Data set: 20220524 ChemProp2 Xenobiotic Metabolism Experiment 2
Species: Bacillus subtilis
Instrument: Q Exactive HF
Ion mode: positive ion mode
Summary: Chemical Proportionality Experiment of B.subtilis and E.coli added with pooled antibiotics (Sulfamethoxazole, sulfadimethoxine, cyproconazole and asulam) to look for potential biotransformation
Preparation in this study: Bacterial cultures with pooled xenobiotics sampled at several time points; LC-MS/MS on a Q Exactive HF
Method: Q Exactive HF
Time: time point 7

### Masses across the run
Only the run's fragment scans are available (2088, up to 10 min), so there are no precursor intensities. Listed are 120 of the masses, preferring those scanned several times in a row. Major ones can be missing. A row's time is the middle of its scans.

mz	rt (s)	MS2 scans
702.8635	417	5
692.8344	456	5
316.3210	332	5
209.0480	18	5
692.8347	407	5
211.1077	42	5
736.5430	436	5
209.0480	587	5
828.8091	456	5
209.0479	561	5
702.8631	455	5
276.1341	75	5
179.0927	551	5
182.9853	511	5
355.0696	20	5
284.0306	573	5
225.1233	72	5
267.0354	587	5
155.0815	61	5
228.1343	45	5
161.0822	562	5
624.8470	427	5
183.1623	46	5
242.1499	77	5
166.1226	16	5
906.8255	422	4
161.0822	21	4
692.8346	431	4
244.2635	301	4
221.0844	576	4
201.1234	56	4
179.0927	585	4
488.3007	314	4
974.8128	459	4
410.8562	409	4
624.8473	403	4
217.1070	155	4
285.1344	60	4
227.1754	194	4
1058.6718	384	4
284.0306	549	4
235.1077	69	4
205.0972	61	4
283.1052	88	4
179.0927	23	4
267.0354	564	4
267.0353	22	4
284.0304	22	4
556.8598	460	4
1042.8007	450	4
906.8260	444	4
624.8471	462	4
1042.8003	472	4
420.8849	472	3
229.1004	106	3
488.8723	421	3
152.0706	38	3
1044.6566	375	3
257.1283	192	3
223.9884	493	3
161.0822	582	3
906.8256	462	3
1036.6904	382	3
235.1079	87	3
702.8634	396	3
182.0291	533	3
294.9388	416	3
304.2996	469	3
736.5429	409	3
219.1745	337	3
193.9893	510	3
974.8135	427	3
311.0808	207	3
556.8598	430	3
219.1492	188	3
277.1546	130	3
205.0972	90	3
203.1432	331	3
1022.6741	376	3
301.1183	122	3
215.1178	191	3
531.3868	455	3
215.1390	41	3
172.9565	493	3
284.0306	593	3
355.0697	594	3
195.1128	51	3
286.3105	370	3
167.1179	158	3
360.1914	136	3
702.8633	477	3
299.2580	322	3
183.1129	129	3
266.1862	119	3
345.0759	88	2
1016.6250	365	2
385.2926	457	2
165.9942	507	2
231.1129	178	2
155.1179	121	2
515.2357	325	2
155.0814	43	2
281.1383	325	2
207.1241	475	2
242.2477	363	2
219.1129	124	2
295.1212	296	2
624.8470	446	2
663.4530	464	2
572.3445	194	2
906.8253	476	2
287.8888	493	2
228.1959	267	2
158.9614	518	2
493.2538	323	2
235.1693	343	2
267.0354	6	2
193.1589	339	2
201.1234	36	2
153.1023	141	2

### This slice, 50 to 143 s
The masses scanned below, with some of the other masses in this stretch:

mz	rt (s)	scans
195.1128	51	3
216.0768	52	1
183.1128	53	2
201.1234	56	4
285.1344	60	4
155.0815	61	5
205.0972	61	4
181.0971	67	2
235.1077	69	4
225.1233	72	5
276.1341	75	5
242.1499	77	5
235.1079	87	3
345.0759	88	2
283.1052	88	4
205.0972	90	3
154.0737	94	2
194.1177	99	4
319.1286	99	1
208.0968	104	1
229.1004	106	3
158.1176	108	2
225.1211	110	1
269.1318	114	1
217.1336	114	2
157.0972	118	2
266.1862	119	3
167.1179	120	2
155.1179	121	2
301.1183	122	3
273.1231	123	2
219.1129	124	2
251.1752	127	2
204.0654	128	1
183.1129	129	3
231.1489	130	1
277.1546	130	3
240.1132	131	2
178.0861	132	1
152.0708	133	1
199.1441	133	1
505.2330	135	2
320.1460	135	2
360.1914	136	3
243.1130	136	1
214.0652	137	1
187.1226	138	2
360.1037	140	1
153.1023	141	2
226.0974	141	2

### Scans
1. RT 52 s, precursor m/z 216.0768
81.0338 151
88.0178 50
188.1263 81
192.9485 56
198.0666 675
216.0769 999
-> Ion C11H10N3O2+, likely [M+H]+ of C11H9N3O2; structure open.
Structure candidates for C11H9N3O2 [M+H]+, most likely first:
  0.15 Pirquinozol, O=c1[nH]c2ccccc2c2cc(CO)nn12
  0.04 O=C(Nc1ccccc1O)c1cccnn1 (in silico)
  0.03 N-(3-hydroxy-2-pyridinyl)pyridine-3-carboxamide, O=C(Nc1ncccc1O)c1cccnc1
  0.78 other
Assigned peaks:
  81.0338 C5H5O+
  198.0666 C11H8N3O+
  216.0769 precursor

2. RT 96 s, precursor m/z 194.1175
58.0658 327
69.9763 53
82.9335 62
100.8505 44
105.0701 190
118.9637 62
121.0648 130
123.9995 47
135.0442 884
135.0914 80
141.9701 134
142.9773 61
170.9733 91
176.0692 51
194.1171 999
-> Ion C11H16NO2+, likely [M+H]+ of C11H15NO2; structure open.
Structure candidates for C11H15NO2 [M+H]+, most likely first:
  0.09 3,4-Methylenedioxy-N-methylamphetamine (MDMA), CNC(C)Cc1ccc2c(c1)OCO2
  0.05 1,3-Benzodioxolylbutanamine, CCC(N)Cc1ccc2c(c1)OCO2
  0.86 other
Assigned peaks:
  58.0658 C3H8N+
  105.0701 C8H9+
  121.0648 C8H9O+
  135.0442 C8H7O2+
  194.1171 precursor

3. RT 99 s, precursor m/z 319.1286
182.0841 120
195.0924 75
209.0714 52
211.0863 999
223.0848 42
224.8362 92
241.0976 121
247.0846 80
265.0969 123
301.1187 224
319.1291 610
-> Ion C16H19N2O5+, likely [M+H]+ of C16H18N2O5; structure open.
Structure candidates for C16H18N2O5 [M+H]+, most likely first:
  0.16 1-(1H-perimidin-2-yl)pentane-1,2,3,4,5-pentol, OCC(O)C(O)C(O)C(O)C1=Nc2cccc3cccc(c23)N1
  0.13 1-(9H-pyrido[3,4-b]indol-1-yl)pentane-1,2,3,4,5-pentol, OCC(O)C(O)C(O)C(O)c1nccc2c1[nH]c1ccccc12 (in silico)
  0.13 1-(1H-benzo[f]benzimidazol-2-yl)pentane-1,2,3,4,5-pentol, OCC(O)C(O)C(O)C(O)c1nc2cc3ccccc3cc2[nH]1
  0.06 OCc1cc2c([nH]c3ccccc32)c(C(O)C(O)C(O)CO)n1
  0.52 other
Assigned peaks:
  182.0841 C12H10N2+•
  195.0924 C13H11N2+
  209.0714 C13H9N2O+
  211.0863 C13H11N2O+
  241.0976 C14H13N2O2+
  265.0969 C16H13N2O2+
  301.1187 C16H17N2O4+
  319.1291 precursor

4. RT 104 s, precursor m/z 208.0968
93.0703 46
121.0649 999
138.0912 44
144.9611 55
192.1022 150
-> Composition C11H14NO3+; not identified further.
Assigned peaks:
  93.0703 C7H9+
  121.0649 C8H9O+
  138.0912 C8H12NO+

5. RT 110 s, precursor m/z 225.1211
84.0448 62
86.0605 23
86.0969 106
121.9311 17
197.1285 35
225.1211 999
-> Composition C9H18N2NaO3+; not identified further. This ion alone may not settle the call.
Assigned peaks:
  84.0448 C4H6NO+
  86.0605 C4H8NO+
  86.0969 C5H12N+
  225.1211 precursor

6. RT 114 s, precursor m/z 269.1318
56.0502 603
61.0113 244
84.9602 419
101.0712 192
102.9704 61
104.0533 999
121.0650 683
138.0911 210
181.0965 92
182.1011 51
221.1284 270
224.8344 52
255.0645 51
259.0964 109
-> Ion C13H21N2O2S+, likely [M+H]+ of C13H20N2O2S; structure open. Likely class: Carboxylic acids and derivatives.
Structure candidates for C13H20N2O2S [M+H]+, most likely first:
  0.22 CSCCC(N)C(=O)NCCc1ccc(O)cc1 (in silico)
  0.78 other
Assigned peaks:
  56.0502 C3H6N+
  61.0113 C2H5S+
  101.0712 C4H9N2O+
  104.0533 C4H10NS+
  121.0650 C8H9O+
  138.0911 C8H12NO+
  181.0965 C9H13N2O2+
  221.1284 C12H17N2O2+

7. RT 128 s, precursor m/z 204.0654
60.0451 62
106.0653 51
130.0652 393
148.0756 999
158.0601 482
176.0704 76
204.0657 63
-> Ion C11H10NO3+, likely [M+H]+ of C11H9NO3; structure open.
Structure candidates for C11H9NO3 [M+H]+, most likely first:
  0.11 Indole-3-pyrubate, O=C(O)C(=O)Cc1c[nH]c2ccccc12
  0.89 other
Assigned peaks:
  106.0653 C7H8N+
  130.0652 C9H8N+
  148.0756 C9H10NO+
  158.0601 C10H8NO+
  176.0704 C10H10NO2+
  204.0657 precursor

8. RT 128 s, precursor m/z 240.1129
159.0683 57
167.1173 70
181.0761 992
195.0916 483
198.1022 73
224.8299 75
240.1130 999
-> Composition C14H14N3O+; not identified further.
Structure candidates for C14H13N3O [M+H]+, most likely first:
  0.12 NC(=O)CCc1nccc2c1[nH]c1ccccc12 (in silico)
  0.88 other
Assigned peaks:
  181.0761 C12H9N2+
  195.0916 C13H11N2+
  198.1022 C12H12N3+
  240.1130 precursor

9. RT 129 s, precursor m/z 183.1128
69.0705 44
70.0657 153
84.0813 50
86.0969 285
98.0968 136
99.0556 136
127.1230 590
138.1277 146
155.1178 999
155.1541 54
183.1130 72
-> Composition C9H15N2O2+; not identified further. Likely class: Carboxylic acids and derivatives.
Structure candidates for C9H14N2O2 [M+H]+, most likely first:
  0.22 Cyclo(dehydroala-Leu), C=C1NC(=O)C(CC(C)C)NC1=O
  0.04 Cyclo-(dehydroAla-Ile), C=C1NC(=O)C(C(C)CC)NC1=O
  0.74 other
Assigned peaks:
  69.0705 C5H9+
  70.0657 C4H8N+
  84.0813 C5H10N+
  86.0969 C5H12N+
  98.0968 C6H12N+
  99.0556 C4H7N2O+
  127.1230 C7H15N2+
  155.1178 C8H15N2O+
  183.1130 precursor

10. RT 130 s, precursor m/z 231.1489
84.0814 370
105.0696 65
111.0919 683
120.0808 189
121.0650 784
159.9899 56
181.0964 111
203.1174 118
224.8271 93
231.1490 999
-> Composition C14H19N2O+; not identified further.
Structure candidates for C14H20N2O2 [M+H-H2O]+, most likely first:
  0.24 N-[2-(4-hydroxyphenyl)ethyl]piperidine-2-carboxamide, O=C(NCCc1ccc(O)cc1)C1CCCCN1
  0.07 O=C(NC1CCCc2occc21)C1CCCCN1
  0.69 other
Assigned peaks:
  84.0814 C5H10N+
  105.0696 C8H9+
  111.0919 C6H11N2+
  120.0808 C8H10N+
  121.0650 C8H9O+
  203.1174 C12H15N2O+
  231.1490 precursor

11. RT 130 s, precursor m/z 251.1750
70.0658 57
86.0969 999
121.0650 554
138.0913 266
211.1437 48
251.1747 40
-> Ion C14H23N2O2+, likely [M+H]+ of C14H22N2O2; structure open. Likely class: Carboxylic acids and derivatives.
Assigned peaks:
  70.0658 C4H8N+
  86.0969 C5H12N+
  121.0650 C8H9O+
  138.0913 C8H12NO+
  211.1437 C11H19N2O2+
  251.1747 precursor

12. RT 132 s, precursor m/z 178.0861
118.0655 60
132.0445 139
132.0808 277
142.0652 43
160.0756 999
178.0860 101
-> Ion C10H12NO2+, likely [M+H]+ of C10H11NO2; structure open.
Structure candidates for C10H11NO2 [M+H]+, most likely first:
  0.09 3-(2-hydroxyethyl)-1,3-dihydroindol-2-one, O=C1Nc2ccccc2C1CCO
  0.08 3-hydroxy-1,3,4,5-tetrahydro-1-benzazepin-2-one, O=C1Nc2ccccc2CCC1O
  0.04 3a-Hydroxyfuroindoline, OC12CCOC1Nc1ccccc12
  0.03 CC1c2ccccc2NC(=O)C1O (in silico)
  0.76 other
Assigned peaks:
  118.0655 C8H8N+
  132.0445 C8H6NO+
  132.0808 C9H10N+
  142.0652 C10H8N+
  160.0756 C10H10NO+
  178.0860 precursor

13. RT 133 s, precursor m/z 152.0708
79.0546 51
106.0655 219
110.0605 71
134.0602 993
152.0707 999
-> Ion C8H10NO2+, likely [M+H]+ of C8H9NO2; structure open.
Assigned peaks:
  79.0546 C6H7+
  106.0655 C7H8N+
  110.0605 C6H8NO+
  134.0602 C8H8NO+
  152.0707 precursor

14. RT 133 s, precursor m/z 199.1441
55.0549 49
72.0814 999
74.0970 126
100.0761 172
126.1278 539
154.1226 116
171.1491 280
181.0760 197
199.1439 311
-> Composition C10H19N2O2+; not identified further. Likely class: Carboxylic acids and derivatives.
Assigned peaks:
  55.0549 C4H7+
  72.0814 C4H10N+
  74.0970 C4H12N+
  100.0761 C5H10NO+
  126.1278 C8H16N+
  154.1226 C9H16NO+
  171.1491 C9H19N2O+
  199.1439 precursor

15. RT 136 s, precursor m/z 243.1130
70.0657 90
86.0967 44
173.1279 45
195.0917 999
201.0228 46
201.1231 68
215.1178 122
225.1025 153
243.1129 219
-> Composition C14H15N2O2+; not identified further.
Assigned peaks:
  70.0657 C4H8N+
  195.0917 C13H11N2+
  215.1178 C13H15N2O+
  225.1025 C14H13N2O+
  243.1129 precursor

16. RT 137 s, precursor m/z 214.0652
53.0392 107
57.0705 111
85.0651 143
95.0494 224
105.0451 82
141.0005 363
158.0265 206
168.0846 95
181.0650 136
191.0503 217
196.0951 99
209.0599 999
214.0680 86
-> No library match. No formula scored well. Small ions: 105.0451 C6H5N2+, 95.0494 C6H7O+, 85.0651 C5H9O+, 57.0705 C4H9+.

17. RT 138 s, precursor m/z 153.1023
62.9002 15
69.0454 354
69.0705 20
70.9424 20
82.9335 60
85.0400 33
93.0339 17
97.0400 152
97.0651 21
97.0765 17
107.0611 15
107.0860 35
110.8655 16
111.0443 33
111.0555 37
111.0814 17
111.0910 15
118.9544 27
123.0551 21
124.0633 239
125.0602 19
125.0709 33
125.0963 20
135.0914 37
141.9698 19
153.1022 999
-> Composition C8H13N2O+; not identified further.
Assigned peaks:
  69.0454 C3H5N2+
  69.0705 C5H9+
  85.0400 C3H5N2O+
  93.0339 C6H5O+
  97.0400 C4H5N2O+
  97.0651 C6H9O+
  97.0765 C5H9N2+
  107.0611 C6H7N2+
  111.0555 C5H7N2O+
  111.0814 C7H11O+
  111.0910 C6H11N2+
  123.0551 C6H7N2O+
  124.0633 C6H8N2O+•
  125.0709 C6H9N2O+
  135.0914 C8H11N2+
  153.1022 precursor

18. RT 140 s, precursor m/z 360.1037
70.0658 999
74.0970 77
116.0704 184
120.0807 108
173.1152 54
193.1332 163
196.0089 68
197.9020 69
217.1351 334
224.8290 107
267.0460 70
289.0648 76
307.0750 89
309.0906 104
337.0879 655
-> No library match. No formula scored well. Small ions: 120.0807 C8H10N+, 116.0704 C5H10NO2+, 74.0970 C4H12N+.

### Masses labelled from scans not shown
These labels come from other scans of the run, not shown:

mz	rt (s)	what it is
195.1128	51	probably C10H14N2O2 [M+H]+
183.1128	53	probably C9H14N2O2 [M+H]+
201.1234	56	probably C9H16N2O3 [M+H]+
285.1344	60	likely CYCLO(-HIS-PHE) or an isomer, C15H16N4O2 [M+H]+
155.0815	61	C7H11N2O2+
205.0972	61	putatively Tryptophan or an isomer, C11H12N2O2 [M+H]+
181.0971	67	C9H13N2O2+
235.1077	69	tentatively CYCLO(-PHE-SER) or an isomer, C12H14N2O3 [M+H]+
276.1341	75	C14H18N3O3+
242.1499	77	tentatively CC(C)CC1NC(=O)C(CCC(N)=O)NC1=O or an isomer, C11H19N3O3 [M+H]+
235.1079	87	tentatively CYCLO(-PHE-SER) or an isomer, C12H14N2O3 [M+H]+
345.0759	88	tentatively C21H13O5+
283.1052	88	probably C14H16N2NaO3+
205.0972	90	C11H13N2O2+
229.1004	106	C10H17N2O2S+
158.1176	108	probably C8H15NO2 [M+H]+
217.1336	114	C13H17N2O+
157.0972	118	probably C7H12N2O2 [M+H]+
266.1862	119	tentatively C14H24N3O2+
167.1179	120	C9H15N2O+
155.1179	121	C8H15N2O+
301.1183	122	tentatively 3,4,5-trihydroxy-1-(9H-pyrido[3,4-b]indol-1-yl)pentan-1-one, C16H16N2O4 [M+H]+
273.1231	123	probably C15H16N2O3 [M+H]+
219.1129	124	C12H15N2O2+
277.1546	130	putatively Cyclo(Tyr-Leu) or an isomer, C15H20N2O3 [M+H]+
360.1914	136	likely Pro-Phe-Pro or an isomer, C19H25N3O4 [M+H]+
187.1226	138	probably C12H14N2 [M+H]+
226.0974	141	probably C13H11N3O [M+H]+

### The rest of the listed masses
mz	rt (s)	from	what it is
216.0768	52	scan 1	probably C11H9N3O2 [M+H]+
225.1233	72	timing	probably [M+H-NH3]+ of the molecule that gives 242.1499 (tentatively CC(C)CC1NC(=O)C(CCC(N)=O)NC1=O or an isomer)
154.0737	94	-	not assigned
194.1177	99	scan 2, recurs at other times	probably C11H15NO2 [M+H]+ (perhaps background, or a peak's tail)
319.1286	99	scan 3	probably C16H18N2O5 [M+H]+
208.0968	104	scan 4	C11H14NO3+
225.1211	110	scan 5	probably C9H18N2NaO3+
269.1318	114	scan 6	probably C13H20N2O2S [M+H]+
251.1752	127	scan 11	probably C14H22N2O2 [M+H]+
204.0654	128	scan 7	probably C11H9NO3 [M+H]+
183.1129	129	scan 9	C9H15N2O2+
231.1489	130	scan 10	C14H19N2O+
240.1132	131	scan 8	C14H14N3O+
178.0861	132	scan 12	probably C10H11NO2 [M+H]+
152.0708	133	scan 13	probably C8H9NO2 [M+H]+
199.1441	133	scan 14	C10H19N2O2+
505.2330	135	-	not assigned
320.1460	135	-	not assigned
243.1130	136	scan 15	C14H15N2O2+
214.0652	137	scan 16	not assigned
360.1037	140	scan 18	not assigned
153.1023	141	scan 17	C8H13N2O+

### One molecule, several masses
- At 77 s, 2 masses probably come from one molecule, tentatively CC(C)CC1NC(=O)C(CCC(N)=O)NC1=O or an isomer (C11H19N3O3): 242.1499 [M+H]+ and 225.1233 [M+H-NH3]+.